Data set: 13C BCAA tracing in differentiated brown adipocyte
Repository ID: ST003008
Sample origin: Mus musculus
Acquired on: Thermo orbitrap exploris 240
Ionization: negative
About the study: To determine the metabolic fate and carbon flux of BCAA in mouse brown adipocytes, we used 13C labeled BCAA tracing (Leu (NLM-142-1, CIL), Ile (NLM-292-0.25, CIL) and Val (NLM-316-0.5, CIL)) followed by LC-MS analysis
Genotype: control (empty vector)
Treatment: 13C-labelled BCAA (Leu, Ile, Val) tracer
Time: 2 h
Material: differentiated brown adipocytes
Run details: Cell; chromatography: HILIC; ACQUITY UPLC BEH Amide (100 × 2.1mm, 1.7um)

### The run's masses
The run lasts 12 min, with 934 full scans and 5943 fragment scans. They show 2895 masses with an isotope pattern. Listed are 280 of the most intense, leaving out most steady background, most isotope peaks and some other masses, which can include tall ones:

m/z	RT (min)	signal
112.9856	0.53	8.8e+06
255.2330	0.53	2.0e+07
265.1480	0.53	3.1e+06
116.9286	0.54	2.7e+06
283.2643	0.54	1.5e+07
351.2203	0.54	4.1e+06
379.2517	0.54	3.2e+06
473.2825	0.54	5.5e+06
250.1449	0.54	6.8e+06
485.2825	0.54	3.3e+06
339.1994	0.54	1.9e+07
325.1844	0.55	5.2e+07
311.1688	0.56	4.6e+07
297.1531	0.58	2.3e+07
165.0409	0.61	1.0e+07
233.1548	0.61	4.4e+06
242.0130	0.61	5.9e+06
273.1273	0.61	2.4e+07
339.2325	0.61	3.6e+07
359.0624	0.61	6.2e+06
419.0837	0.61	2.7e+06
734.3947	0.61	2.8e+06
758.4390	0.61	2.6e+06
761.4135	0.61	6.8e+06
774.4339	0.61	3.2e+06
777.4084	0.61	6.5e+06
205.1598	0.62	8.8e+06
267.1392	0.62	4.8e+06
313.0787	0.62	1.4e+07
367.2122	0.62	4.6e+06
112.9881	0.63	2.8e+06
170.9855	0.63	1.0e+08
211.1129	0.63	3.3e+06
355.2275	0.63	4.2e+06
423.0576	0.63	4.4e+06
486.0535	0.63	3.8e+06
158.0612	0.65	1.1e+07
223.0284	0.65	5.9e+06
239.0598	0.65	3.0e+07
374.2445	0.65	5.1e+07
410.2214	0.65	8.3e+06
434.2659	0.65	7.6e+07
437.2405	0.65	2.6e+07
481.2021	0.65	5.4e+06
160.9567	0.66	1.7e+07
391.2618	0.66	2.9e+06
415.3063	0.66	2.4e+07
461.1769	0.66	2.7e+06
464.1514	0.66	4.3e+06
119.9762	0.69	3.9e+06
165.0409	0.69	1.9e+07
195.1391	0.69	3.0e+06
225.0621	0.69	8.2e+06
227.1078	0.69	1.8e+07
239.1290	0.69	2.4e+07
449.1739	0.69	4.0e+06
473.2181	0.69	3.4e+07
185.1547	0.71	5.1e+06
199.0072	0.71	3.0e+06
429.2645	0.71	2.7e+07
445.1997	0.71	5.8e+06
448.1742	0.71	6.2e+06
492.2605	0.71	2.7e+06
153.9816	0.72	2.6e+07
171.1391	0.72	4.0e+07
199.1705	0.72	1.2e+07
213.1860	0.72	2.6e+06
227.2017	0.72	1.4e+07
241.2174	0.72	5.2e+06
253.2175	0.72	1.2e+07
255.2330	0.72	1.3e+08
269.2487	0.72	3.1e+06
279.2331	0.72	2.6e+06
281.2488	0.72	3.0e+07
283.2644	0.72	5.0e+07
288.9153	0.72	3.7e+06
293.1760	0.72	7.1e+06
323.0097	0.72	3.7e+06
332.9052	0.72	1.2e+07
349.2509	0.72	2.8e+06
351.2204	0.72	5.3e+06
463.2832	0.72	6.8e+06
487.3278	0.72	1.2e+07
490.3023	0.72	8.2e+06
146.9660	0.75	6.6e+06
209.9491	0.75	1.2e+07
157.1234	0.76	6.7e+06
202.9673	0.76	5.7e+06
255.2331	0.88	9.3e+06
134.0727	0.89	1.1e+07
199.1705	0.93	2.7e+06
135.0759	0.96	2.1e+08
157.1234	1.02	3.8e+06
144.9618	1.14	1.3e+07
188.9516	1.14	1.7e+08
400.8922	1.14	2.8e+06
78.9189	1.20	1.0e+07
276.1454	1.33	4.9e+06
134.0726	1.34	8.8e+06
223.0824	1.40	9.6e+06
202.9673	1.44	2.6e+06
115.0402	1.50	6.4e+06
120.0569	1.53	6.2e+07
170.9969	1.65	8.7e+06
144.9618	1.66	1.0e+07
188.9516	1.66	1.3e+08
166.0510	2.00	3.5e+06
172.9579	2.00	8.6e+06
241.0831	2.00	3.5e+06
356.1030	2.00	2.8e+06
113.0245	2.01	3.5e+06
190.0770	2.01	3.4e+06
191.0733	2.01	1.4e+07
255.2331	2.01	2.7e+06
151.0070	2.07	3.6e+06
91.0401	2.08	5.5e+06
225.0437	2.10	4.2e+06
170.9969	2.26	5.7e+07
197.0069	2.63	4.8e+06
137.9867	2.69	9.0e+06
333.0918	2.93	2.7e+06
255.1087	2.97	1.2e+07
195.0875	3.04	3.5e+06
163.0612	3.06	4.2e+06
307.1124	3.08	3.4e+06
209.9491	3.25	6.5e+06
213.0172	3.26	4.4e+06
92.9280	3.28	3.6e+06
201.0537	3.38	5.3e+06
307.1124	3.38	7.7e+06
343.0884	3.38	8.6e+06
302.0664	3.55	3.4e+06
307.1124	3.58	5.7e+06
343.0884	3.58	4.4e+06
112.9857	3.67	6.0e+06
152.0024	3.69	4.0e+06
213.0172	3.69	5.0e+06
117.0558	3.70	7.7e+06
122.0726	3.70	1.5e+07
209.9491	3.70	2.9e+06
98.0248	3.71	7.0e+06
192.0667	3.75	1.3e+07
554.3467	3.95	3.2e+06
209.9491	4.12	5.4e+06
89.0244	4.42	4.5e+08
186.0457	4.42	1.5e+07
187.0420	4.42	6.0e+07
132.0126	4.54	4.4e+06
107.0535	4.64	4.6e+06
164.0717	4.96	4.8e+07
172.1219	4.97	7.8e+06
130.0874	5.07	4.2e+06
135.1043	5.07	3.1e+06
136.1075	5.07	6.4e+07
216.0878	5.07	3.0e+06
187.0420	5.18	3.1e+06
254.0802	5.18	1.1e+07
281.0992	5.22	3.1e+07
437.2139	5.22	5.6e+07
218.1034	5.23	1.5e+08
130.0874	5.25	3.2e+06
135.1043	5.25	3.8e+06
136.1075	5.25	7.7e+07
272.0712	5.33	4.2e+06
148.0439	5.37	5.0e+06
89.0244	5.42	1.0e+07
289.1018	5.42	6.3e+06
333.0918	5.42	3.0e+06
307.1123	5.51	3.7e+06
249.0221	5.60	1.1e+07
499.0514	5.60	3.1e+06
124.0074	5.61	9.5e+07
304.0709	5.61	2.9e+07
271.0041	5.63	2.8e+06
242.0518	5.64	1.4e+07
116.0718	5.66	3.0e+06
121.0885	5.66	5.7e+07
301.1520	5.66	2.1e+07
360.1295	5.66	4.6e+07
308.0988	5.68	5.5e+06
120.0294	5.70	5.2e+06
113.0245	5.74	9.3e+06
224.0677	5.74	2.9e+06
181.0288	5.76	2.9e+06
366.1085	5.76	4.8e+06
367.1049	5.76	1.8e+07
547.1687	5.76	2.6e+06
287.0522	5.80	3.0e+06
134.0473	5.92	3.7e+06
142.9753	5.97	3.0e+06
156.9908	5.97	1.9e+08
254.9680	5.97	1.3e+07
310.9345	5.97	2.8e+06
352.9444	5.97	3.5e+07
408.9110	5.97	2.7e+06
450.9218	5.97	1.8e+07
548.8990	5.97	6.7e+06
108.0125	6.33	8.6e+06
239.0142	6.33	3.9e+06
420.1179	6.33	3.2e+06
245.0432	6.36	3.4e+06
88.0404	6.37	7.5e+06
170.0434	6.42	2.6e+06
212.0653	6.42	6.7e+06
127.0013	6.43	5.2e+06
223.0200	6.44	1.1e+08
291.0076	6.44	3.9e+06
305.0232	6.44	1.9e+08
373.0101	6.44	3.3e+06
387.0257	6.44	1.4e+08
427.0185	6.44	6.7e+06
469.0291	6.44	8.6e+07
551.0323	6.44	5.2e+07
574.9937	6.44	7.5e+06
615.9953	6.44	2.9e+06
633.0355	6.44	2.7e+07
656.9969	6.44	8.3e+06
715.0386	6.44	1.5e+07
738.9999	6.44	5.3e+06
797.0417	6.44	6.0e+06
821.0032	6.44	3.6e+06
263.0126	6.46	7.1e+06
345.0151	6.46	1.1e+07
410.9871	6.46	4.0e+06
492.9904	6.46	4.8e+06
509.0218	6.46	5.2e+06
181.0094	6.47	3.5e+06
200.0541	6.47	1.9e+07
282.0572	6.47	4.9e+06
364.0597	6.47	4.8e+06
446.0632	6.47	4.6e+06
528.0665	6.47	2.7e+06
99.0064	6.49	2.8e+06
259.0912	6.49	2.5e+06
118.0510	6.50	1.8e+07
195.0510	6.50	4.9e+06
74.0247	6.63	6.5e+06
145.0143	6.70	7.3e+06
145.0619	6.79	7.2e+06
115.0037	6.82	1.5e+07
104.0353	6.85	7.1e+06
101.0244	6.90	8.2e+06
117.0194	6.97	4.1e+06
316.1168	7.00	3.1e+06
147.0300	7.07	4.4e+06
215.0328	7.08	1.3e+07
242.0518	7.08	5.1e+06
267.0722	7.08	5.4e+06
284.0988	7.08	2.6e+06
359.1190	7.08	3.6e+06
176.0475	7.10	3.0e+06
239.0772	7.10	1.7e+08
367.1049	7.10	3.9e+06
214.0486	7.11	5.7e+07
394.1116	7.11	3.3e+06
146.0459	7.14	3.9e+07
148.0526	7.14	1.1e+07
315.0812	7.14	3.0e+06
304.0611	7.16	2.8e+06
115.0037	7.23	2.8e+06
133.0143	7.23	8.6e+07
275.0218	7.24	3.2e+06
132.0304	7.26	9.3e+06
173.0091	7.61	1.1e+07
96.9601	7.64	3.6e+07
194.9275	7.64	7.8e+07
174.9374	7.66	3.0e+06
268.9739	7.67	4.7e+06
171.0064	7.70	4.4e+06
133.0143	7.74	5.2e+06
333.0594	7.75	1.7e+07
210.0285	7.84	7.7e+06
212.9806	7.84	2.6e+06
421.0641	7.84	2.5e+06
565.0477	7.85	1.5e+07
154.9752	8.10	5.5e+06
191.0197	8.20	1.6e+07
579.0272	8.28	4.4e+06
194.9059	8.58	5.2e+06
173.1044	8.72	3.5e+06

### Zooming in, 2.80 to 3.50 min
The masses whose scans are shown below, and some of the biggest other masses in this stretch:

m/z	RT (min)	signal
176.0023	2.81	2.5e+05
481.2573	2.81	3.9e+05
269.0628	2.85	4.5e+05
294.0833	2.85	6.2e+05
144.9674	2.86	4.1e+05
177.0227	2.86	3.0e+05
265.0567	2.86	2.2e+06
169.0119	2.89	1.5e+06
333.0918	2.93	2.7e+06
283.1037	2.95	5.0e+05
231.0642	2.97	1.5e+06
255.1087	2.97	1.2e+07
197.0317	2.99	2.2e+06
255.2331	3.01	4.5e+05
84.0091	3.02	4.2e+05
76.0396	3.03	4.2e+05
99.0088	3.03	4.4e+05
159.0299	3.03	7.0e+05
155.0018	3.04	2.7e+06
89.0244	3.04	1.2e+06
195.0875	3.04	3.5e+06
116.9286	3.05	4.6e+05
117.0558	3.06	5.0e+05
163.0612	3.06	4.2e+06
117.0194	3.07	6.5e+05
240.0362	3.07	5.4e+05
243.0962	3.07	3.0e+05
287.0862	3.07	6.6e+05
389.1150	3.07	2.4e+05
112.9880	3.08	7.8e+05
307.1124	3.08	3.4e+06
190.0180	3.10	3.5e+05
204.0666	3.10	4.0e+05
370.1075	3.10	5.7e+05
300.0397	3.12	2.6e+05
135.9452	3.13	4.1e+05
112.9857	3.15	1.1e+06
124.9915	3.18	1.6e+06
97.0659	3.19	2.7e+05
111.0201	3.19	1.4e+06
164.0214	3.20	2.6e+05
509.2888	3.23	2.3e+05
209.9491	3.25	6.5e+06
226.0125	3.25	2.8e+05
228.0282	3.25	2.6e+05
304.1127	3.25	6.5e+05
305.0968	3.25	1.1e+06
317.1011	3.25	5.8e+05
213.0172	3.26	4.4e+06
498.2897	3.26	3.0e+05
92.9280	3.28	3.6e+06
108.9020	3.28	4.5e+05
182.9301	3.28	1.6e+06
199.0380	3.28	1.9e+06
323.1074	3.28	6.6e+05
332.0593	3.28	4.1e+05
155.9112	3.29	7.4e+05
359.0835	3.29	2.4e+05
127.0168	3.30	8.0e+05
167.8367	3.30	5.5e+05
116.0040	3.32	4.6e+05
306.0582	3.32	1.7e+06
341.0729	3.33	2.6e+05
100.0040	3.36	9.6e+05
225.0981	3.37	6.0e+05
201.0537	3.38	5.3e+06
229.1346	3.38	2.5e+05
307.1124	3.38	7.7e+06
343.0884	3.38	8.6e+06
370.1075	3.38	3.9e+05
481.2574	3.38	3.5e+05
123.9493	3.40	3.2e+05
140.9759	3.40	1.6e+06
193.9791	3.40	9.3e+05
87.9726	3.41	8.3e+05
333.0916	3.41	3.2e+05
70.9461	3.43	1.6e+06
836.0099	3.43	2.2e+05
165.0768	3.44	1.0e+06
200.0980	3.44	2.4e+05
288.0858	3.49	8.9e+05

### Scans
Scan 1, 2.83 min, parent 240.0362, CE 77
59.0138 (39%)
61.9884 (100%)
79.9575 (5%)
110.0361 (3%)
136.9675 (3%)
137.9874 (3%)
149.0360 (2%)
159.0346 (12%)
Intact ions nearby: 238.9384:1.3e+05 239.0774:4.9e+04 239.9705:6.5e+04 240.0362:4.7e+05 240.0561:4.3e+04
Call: Tentative composition C6H10NO9-.
Peaks: 59.0138 C2H3O2-

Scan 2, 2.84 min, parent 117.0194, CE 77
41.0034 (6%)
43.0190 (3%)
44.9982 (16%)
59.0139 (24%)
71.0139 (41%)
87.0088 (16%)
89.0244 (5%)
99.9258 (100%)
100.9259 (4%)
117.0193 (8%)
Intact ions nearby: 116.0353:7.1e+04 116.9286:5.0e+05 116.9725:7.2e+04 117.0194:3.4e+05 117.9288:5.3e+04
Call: Composition C4H5O4-; not identified further. The spectrum may be mixed.

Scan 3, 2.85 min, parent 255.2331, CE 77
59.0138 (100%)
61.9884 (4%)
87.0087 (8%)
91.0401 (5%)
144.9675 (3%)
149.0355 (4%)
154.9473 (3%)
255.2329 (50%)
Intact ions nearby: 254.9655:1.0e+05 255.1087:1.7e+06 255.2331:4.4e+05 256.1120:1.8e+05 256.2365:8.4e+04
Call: Composition C16H31O2-; not identified further. May be an in-source fragment.
Peaks: 59.0138 C2H3O2- | 255.2329 precursor

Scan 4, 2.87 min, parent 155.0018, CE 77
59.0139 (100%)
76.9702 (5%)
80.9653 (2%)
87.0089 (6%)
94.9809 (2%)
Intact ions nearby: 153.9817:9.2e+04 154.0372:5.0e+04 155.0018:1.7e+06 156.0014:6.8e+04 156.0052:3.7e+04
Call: [M+CH3COO]- of CH4O3S; best candidate, uncertain: Methanesulfonic acid, CS(=O)(=O)O. Another ion of the same compound would help confirm this.
Peaks: 59.0139 C2H3O2- | 76.9702 CHO2S- | 87.0089 C3H3O3-

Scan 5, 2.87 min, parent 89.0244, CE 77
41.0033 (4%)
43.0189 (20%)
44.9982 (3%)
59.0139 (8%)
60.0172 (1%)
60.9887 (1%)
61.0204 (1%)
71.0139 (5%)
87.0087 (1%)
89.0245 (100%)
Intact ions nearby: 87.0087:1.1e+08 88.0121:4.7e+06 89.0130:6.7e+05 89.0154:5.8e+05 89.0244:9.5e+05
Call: Composition C3H5O3-; not identified further.
Peaks: 41.0033 C2HO- | 43.0189 C2H3O- | 44.9982 CHO2- | 59.0139 C2H3O2- | 71.0139 C3H3O2- | 89.0245 precursor

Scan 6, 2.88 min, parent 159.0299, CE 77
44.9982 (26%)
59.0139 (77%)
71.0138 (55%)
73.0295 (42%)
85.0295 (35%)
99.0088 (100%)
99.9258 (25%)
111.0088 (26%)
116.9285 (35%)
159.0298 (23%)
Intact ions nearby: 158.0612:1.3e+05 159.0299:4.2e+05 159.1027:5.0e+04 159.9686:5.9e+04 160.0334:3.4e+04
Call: Composition C6H7O5-; not identified further.
Peaks: 44.9982 CHO2- | 59.0139 C2H3O2- | 71.0138 C3H3O2- | 73.0295 C3H5O2- | 85.0295 C4H5O2- | 99.0088 C4H3O3- | 111.0088 C5H3O3- | 159.0298 precursor

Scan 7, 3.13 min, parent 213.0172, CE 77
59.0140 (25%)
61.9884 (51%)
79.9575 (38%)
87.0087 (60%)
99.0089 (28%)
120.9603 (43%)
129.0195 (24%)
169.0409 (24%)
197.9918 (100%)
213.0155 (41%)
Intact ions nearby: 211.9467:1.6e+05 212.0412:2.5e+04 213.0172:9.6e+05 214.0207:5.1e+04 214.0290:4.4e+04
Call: Tentative composition C6H10ClO6-.

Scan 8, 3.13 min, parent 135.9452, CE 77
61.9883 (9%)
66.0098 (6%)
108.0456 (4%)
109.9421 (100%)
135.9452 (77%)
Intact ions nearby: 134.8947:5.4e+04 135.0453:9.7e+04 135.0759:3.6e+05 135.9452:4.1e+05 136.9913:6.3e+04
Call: Reads as inorganic or metal-containing ion.

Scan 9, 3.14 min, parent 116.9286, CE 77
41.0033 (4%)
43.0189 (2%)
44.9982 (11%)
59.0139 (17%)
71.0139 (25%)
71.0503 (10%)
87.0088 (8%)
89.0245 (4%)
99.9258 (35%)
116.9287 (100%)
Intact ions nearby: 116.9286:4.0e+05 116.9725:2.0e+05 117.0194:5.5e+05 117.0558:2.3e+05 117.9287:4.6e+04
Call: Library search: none. No confident formula. The spectrum may be mixed.

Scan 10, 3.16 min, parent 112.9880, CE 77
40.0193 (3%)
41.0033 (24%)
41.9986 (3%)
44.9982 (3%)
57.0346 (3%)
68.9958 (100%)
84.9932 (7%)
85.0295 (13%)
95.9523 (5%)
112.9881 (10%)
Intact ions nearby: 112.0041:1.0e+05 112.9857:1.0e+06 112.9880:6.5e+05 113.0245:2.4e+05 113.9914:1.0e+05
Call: Likely formula C4H2O4 ([M-H]-, ion C4HO4-).

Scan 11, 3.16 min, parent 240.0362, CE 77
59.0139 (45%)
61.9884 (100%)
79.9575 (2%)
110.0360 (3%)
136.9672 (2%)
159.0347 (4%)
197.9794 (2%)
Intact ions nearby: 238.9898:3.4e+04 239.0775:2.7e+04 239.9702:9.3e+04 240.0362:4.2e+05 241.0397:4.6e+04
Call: Tentative composition C6H10NO9-.
Peaks: 59.0139 C2H3O2-

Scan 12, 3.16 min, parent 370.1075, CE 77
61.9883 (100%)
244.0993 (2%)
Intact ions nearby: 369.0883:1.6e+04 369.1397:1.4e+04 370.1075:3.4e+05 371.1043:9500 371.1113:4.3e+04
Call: Tentative composition C15H20N3O6S-. This scan alone may not settle the call.

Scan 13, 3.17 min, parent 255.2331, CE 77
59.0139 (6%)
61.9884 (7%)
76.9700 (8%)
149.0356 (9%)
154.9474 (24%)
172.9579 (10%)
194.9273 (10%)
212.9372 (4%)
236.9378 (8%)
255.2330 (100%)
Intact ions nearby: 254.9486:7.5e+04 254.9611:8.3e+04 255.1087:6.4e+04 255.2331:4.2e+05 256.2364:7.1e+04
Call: Tentative composition C16H31O2-.

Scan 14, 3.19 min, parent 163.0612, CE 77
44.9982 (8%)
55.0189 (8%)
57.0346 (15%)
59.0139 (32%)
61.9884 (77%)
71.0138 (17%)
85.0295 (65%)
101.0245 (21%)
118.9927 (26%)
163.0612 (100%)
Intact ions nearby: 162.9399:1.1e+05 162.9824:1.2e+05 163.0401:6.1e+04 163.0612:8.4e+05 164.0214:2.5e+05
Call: Composition C6H11O5-; not identified further.
Peaks: 44.9982 CHO2- | 55.0189 C3H3O- | 57.0346 C3H5O- | 59.0139 C2H3O2- | 71.0138 C3H3O2- | 85.0295 C4H5O2- | 101.0245 C4H5O3- | 163.0612 precursor

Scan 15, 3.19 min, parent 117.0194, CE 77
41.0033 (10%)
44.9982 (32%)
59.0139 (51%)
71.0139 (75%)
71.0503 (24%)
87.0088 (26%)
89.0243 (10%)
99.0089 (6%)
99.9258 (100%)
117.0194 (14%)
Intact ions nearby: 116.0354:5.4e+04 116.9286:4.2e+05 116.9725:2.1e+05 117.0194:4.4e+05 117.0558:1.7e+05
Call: Composition C4H5O4-; not identified further. The spectrum may be mixed.
Peaks: 41.0033 C2HO- | 44.9982 CHO2- | 59.0139 C2H3O2- | 71.0139 C3H3O2- | 87.0088 C3H3O3- | 89.0243 C3H5O3- | 99.0089 C4H3O3- | 117.0194 precursor

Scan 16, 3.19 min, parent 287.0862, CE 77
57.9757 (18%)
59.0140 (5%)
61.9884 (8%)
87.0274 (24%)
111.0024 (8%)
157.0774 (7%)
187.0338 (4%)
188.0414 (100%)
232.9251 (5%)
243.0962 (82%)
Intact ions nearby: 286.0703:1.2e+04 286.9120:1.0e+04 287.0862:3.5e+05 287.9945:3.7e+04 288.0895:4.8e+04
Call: Likely formula C15H16N2O2S ([M-H]-, ion C15H15N2O2S-).
Peaks: 57.9757 CNS- | 59.0140 C2H3O2- | 87.0274 C4H7S- | 111.0024 C4H3N2S- | 157.0774 C10H9N2- | 188.0414 C10H8N2S-• | 243.0962 C14H15N2S-

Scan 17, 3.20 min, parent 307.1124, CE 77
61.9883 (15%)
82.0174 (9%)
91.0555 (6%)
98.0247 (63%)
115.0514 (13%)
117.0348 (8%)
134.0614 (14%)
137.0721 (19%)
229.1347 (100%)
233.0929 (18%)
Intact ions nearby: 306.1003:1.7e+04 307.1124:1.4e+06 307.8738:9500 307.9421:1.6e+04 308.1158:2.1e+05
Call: Composition C15H19N2O3S-; not identified further. Class: Carboxylic acids and derivatives.
Peaks: 91.0555 C7H7- | 98.0247 C4H4NO2- | 115.0514 C4H7N2O2- | 117.0348 C8H5O- | 134.0614 C8H8NO- | 137.0721 C7H9N2O- | 229.1347 C14H17N2O- | 233.0929 C12H13N2O3-

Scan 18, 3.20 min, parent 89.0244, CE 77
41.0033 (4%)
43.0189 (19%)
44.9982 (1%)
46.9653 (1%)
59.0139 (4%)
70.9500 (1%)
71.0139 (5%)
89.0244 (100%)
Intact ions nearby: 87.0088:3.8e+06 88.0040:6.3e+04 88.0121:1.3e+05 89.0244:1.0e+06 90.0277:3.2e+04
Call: Composition C3H5O3-; not identified further. May be an in-source fragment.
Peaks: 41.0033 C2HO- | 43.0189 C2H3O- | 44.9982 CHO2- | 59.0139 C2H3O2- | 71.0139 C3H3O2- | 89.0244 precursor

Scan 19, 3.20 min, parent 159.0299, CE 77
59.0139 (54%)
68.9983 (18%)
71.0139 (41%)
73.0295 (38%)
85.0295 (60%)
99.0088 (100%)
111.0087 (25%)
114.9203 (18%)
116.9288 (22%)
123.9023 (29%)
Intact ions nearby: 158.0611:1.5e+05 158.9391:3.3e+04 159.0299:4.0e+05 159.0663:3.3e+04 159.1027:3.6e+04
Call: Composition C6H7O5-; not identified further.
Peaks: 59.0139 C2H3O2- | 68.9983 C3HO2- | 71.0139 C3H3O2- | 73.0295 C3H5O2- | 85.0295 C4H5O2- | 99.0088 C4H3O3- | 111.0087 C5H3O3-

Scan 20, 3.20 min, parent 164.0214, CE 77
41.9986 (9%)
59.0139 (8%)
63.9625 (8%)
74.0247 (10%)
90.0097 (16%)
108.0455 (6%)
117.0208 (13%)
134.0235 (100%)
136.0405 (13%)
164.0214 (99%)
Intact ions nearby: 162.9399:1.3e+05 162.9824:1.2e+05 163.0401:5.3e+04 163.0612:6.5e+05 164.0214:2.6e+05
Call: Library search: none. No confident formula. Small ions: 74.0247 C2H4NO2-, 59.0139 C2H3O2-.

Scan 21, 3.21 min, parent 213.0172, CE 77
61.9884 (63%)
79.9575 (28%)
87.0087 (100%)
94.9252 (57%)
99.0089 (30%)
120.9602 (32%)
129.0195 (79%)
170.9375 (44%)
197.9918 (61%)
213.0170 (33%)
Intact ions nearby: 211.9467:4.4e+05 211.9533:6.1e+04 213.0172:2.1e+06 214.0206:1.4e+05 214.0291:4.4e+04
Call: Tentative composition C6H10ClO6-.
Peaks: 87.0087 C3H3O3- | 99.0089 C4H3O3- | 129.0195 C5H5O4- | 213.0170 precursor

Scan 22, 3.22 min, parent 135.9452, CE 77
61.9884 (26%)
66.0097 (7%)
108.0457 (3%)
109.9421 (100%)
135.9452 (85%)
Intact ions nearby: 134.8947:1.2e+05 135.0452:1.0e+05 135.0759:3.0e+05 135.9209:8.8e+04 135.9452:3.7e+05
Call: Reads as inorganic or metal-containing ion.

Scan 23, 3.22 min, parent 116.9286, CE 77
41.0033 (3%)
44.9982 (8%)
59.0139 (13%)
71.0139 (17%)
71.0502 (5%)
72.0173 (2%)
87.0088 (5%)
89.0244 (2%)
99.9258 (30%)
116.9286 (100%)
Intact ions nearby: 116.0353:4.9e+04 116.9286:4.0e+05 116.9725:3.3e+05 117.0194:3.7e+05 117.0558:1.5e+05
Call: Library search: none. No confident formula. The spectrum may be mixed.

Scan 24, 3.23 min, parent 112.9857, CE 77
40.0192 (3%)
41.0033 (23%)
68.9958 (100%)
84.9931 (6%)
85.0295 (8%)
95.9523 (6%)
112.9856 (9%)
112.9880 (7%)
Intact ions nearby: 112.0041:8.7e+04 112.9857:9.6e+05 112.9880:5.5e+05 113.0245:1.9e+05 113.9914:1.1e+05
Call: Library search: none. No confident formula. Precursor loses CO2 to 68.9958. Small ions: 41.0033 C2HO-.

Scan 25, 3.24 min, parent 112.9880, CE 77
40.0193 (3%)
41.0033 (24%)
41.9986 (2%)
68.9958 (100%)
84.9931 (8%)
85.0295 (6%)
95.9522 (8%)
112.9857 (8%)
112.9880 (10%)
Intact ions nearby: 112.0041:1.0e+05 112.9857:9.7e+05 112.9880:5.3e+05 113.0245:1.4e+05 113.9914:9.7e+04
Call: Likely formula C4H2O4 ([M-H]-, ion C4HO4-).

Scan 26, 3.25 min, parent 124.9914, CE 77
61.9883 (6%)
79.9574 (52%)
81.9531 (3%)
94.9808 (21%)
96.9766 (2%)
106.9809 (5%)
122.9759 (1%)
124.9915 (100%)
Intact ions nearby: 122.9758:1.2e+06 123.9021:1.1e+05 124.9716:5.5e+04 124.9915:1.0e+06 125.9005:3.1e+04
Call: Composition C2H5O4S-; not identified further. Class: Organic sulfonic acids and derivatives.
Peaks: 94.9808 CH3O3S- | 106.9809 C2H3O3S- | 124.9915 precursor

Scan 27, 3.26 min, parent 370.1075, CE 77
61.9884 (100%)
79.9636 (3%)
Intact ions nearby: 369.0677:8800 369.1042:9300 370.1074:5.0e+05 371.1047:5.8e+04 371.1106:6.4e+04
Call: Elutes with scan 17, and together they fit one molecule, C15H20N2O3S, as [M-H]- there and [M+NO3]- here. So this ion is probably C15H20N3O6S-.

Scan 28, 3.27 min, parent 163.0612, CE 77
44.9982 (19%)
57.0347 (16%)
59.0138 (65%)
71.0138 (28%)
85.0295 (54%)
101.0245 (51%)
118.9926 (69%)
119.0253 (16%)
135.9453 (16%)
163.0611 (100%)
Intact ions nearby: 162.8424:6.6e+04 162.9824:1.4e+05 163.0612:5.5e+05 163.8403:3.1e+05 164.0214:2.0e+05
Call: Composition C6H11O5-; not identified further.
Peaks: 44.9982 CHO2- | 57.0347 C3H5O- | 59.0138 C2H3O2- | 71.0138 C3H3O2- | 85.0295 C4H5O2- | 101.0245 C4H5O3- | 163.0611 precursor

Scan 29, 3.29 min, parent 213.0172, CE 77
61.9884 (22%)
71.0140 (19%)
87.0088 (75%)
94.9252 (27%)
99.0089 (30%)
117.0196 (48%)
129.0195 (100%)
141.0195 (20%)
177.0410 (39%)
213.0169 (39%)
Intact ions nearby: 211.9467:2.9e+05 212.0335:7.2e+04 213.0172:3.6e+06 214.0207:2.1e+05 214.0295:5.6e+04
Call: Composition C6H10ClO6-; not identified further.
Peaks: 71.0140 C3H3O2- | 87.0088 C3H3O3- | 99.0089 C4H3O3- | 117.0196 C4H5O4- | 129.0195 C5H5O4- | 141.0195 C6H5O4- | 177.0410 C6H9O6- | 213.0169 precursor

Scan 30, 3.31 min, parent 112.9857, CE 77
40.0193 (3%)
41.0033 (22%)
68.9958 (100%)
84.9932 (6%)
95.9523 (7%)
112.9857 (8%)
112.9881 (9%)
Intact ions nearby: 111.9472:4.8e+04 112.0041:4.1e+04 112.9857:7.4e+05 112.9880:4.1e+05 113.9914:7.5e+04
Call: [M-H]- of C2HF3O2, probably Trifluoroacetic acid, O=C(O)C(F)(F)F. Class: Carboxylic acids and derivatives.
Peaks: 68.9958 CF3- | 112.9857 precursor
Ranked candidates for C2HF3O2 [M-H]-: Trifluoroacetic acid, O=C(O)C(F)(F)F: 81% | something else: 19%

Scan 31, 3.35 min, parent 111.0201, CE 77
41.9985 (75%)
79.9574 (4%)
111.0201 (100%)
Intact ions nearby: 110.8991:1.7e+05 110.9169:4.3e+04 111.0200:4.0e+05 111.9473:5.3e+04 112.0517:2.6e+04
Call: Likely formula C4H4N2O2 ([M-H]-, ion C4H3N2O2-).
Peaks: 41.9985 CNO- | 111.0201 precursor
Ranked candidates for C4H4N2O2 [M-H]-: Uracil, O=c1cc[nH]c(=O)[nH]1: 16% | something else: 84%

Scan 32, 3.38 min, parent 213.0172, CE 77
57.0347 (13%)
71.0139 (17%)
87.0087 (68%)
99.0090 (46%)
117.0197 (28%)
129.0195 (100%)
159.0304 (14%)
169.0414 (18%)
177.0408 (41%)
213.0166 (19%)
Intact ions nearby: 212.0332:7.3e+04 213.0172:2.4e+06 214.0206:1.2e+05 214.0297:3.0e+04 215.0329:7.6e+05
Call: Composition C6H10ClO6-; not identified further.
Peaks: 57.0347 C3H5O- | 71.0139 C3H3O2- | 87.0087 C3H3O3- | 99.0090 C4H3O3- | 117.0197 C4H5O4- | 129.0195 C5H5O4- | 159.0304 C6H7O5- | 177.0408 C6H9O6- | 213.0166 precursor
Ranked candidates: 2-hydroxy-2-[(1R,2R)-1,2,3-trihydroxypropyl]propanedial, O=CC(O)(C=O)C(O)C(O)CO as [M+Cl]-: 13% | Glucosone, O=CC(=O)C(O)C(O)C(O)CO as [M+Cl]-: 6% | 2,3,4-trihydroxy-5-(hydroxymethyl)oxolane-2-carbaldehyde, O=CC1(O)OC(CO)C(O)C1O as [M+Cl]-: 4% | 4-chloro-2,3,4,5,6-pentahydroxyhexanal, O=CC(O)C(O)C(O)(Cl)C(O)CO as [M-H]-: 4% | something else: 73%

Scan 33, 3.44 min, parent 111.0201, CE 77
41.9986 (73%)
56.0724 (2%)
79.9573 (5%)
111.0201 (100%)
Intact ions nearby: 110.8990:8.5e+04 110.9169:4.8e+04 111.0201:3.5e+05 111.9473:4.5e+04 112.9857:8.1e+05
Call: Composition C4H3N2O2-; not identified further.
Peaks: 41.9986 CNO- | 111.0201 precursor
Ranked candidates for C4H4N2O2 [M-H]-: Uracil, O=c1cc[nH]c(=O)[nH]1: 16% | something else: 84%

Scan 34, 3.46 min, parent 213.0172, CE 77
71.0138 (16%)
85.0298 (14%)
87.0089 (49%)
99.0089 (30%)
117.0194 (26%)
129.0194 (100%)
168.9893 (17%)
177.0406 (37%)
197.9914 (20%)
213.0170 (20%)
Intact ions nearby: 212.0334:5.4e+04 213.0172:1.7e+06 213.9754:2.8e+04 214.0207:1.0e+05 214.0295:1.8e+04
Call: Composition C6H10ClO6-; not identified further.
Peaks: 71.0138 C3H3O2- | 85.0298 C4H5O2- | 87.0089 C3H3O3- | 99.0089 C4H3O3- | 117.0194 C4H5O4- | 129.0194 C5H5O4- | 177.0406 C6H9O6- | 213.0170 precursor
Ranked candidates: 2-hydroxy-2-[(1R,2R)-1,2,3-trihydroxypropyl]propanedial, O=CC(O)(C=O)C(O)C(O)CO as [M+Cl]-: 13% | Glucosone, O=CC(=O)C(O)C(O)C(O)CO as [M+Cl]-: 6% | 2,3,4-trihydroxy-5-(hydroxymethyl)oxolane-2-carbaldehyde, O=CC1(O)OC(CO)C(O)C1O as [M+Cl]-: 4% | 4-chloro-2,3,4,5,6-pentahydroxyhexanal, O=CC(O)C(O)C(O)(Cl)C(O)CO as [M-H]-: 4% | something else: 73%

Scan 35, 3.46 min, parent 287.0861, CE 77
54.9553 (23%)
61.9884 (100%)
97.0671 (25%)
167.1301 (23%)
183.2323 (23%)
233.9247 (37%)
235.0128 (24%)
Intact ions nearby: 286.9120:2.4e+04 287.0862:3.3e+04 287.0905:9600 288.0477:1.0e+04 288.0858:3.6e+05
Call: Tentative composition C15H15N2O2S-. Another ion of the same compound would help confirm this. Much of the strong signal is not assigned to this ion. The spectrum may be mixed.

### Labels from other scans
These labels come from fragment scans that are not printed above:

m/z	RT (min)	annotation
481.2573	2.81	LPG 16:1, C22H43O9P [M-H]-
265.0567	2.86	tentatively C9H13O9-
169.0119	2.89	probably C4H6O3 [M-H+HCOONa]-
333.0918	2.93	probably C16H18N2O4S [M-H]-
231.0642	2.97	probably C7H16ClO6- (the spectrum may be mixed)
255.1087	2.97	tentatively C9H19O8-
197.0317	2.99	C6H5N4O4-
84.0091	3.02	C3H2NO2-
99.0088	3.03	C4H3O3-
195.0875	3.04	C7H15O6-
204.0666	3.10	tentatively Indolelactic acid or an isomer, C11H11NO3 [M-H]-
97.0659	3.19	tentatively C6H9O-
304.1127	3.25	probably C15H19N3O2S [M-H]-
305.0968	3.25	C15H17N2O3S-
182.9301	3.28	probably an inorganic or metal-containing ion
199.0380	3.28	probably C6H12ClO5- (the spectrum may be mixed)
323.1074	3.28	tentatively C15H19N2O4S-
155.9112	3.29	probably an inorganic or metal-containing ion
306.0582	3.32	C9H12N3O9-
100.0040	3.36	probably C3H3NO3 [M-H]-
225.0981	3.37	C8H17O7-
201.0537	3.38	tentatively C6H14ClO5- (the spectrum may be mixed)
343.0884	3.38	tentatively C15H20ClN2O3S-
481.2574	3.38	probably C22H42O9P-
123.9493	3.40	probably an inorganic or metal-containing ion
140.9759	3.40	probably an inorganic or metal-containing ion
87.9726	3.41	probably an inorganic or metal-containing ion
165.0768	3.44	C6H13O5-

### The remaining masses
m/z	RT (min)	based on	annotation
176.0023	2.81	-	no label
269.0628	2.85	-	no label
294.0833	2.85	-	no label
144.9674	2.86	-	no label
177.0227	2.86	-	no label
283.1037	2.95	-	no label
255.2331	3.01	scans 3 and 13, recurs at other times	C16H31O2- (perhaps background, or a peak's tail)
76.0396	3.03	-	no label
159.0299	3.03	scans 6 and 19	C6H7O5-
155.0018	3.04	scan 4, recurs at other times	tentatively Methanesulfonic acid, CH4O3S [M+CH3COO]-, usually a lab contaminant (perhaps background, or a peak's tail)
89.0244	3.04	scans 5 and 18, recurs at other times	C3H5O3- (perhaps background, or a peak's tail)
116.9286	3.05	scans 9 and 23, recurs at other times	no label (perhaps background, or a peak's tail)
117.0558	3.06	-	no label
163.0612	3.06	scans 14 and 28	C6H11O5-
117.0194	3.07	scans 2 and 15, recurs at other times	probably C4H5O4- (the spectrum may be mixed) (perhaps background, or a peak's tail)
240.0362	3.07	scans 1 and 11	tentatively C6H10NO9-
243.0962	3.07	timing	probably an in-source fragment of the molecule that gives 287.0862 (C15H16N2O2S)
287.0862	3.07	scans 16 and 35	probably C15H16N2O2S [M-H]-
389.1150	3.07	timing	probably [M-H+CH3COONa]- of the molecule that gives 307.1124 (C15H20N2O3S)
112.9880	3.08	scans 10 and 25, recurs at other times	probably C4H2O4 [M-H]- (perhaps background, or a peak's tail)
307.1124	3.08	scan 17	C15H19N2O3S-, which with 370.1075 and 389.1150 fits [M-H]- of C15H20N2O3S
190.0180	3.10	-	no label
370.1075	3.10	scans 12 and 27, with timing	probably [M+NO3]- of the molecule that gives 307.1124 (C15H20N2O3S)
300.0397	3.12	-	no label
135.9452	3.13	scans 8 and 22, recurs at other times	probably an inorganic or metal-containing ion (perhaps background, or a peak's tail)
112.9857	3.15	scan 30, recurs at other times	likely Trifluoroacetic acid, C2HF3O2 [M-H]-, usually a lab contaminant (perhaps background, or a peak's tail)
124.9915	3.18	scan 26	C2H5O4S-
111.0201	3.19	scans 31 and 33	probably C4H4N2O2 [M-H]-
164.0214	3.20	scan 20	no label
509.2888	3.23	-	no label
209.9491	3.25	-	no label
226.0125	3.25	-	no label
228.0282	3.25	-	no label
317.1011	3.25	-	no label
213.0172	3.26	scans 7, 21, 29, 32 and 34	tentatively C6H10ClO6-
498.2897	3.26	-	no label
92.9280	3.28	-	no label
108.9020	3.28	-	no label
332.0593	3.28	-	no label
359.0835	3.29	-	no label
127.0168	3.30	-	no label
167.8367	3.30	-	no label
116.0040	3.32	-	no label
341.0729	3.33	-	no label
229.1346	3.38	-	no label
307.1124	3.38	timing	probably [M-H]- of the molecule that gives 343.0884 (tentatively C15H20N2O3S)
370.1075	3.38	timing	probably [M+NO3]- of the molecule that gives 343.0884 (tentatively C15H20N2O3S)
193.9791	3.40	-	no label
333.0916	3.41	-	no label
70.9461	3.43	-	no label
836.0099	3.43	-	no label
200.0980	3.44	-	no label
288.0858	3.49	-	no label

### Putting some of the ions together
- At 3.07 min, 2 masses probably come from one molecule, C15H16N2O2S: 287.0862 [M-H]- and 243.0962 fragment.
- At 3.08 min, 3 masses probably come from one molecule, C15H20N2O3S: 307.1124 [M-H]-, 370.1075 [M+NO3]- and 389.1150 [M-H+CH3COONa]-.
- At 3.38 min, 3 masses probably come from one molecule, C15H20N2O3S: 343.0884 [M+Cl]-, 307.1124 [M-H]- and 370.1075 [M+NO3]-.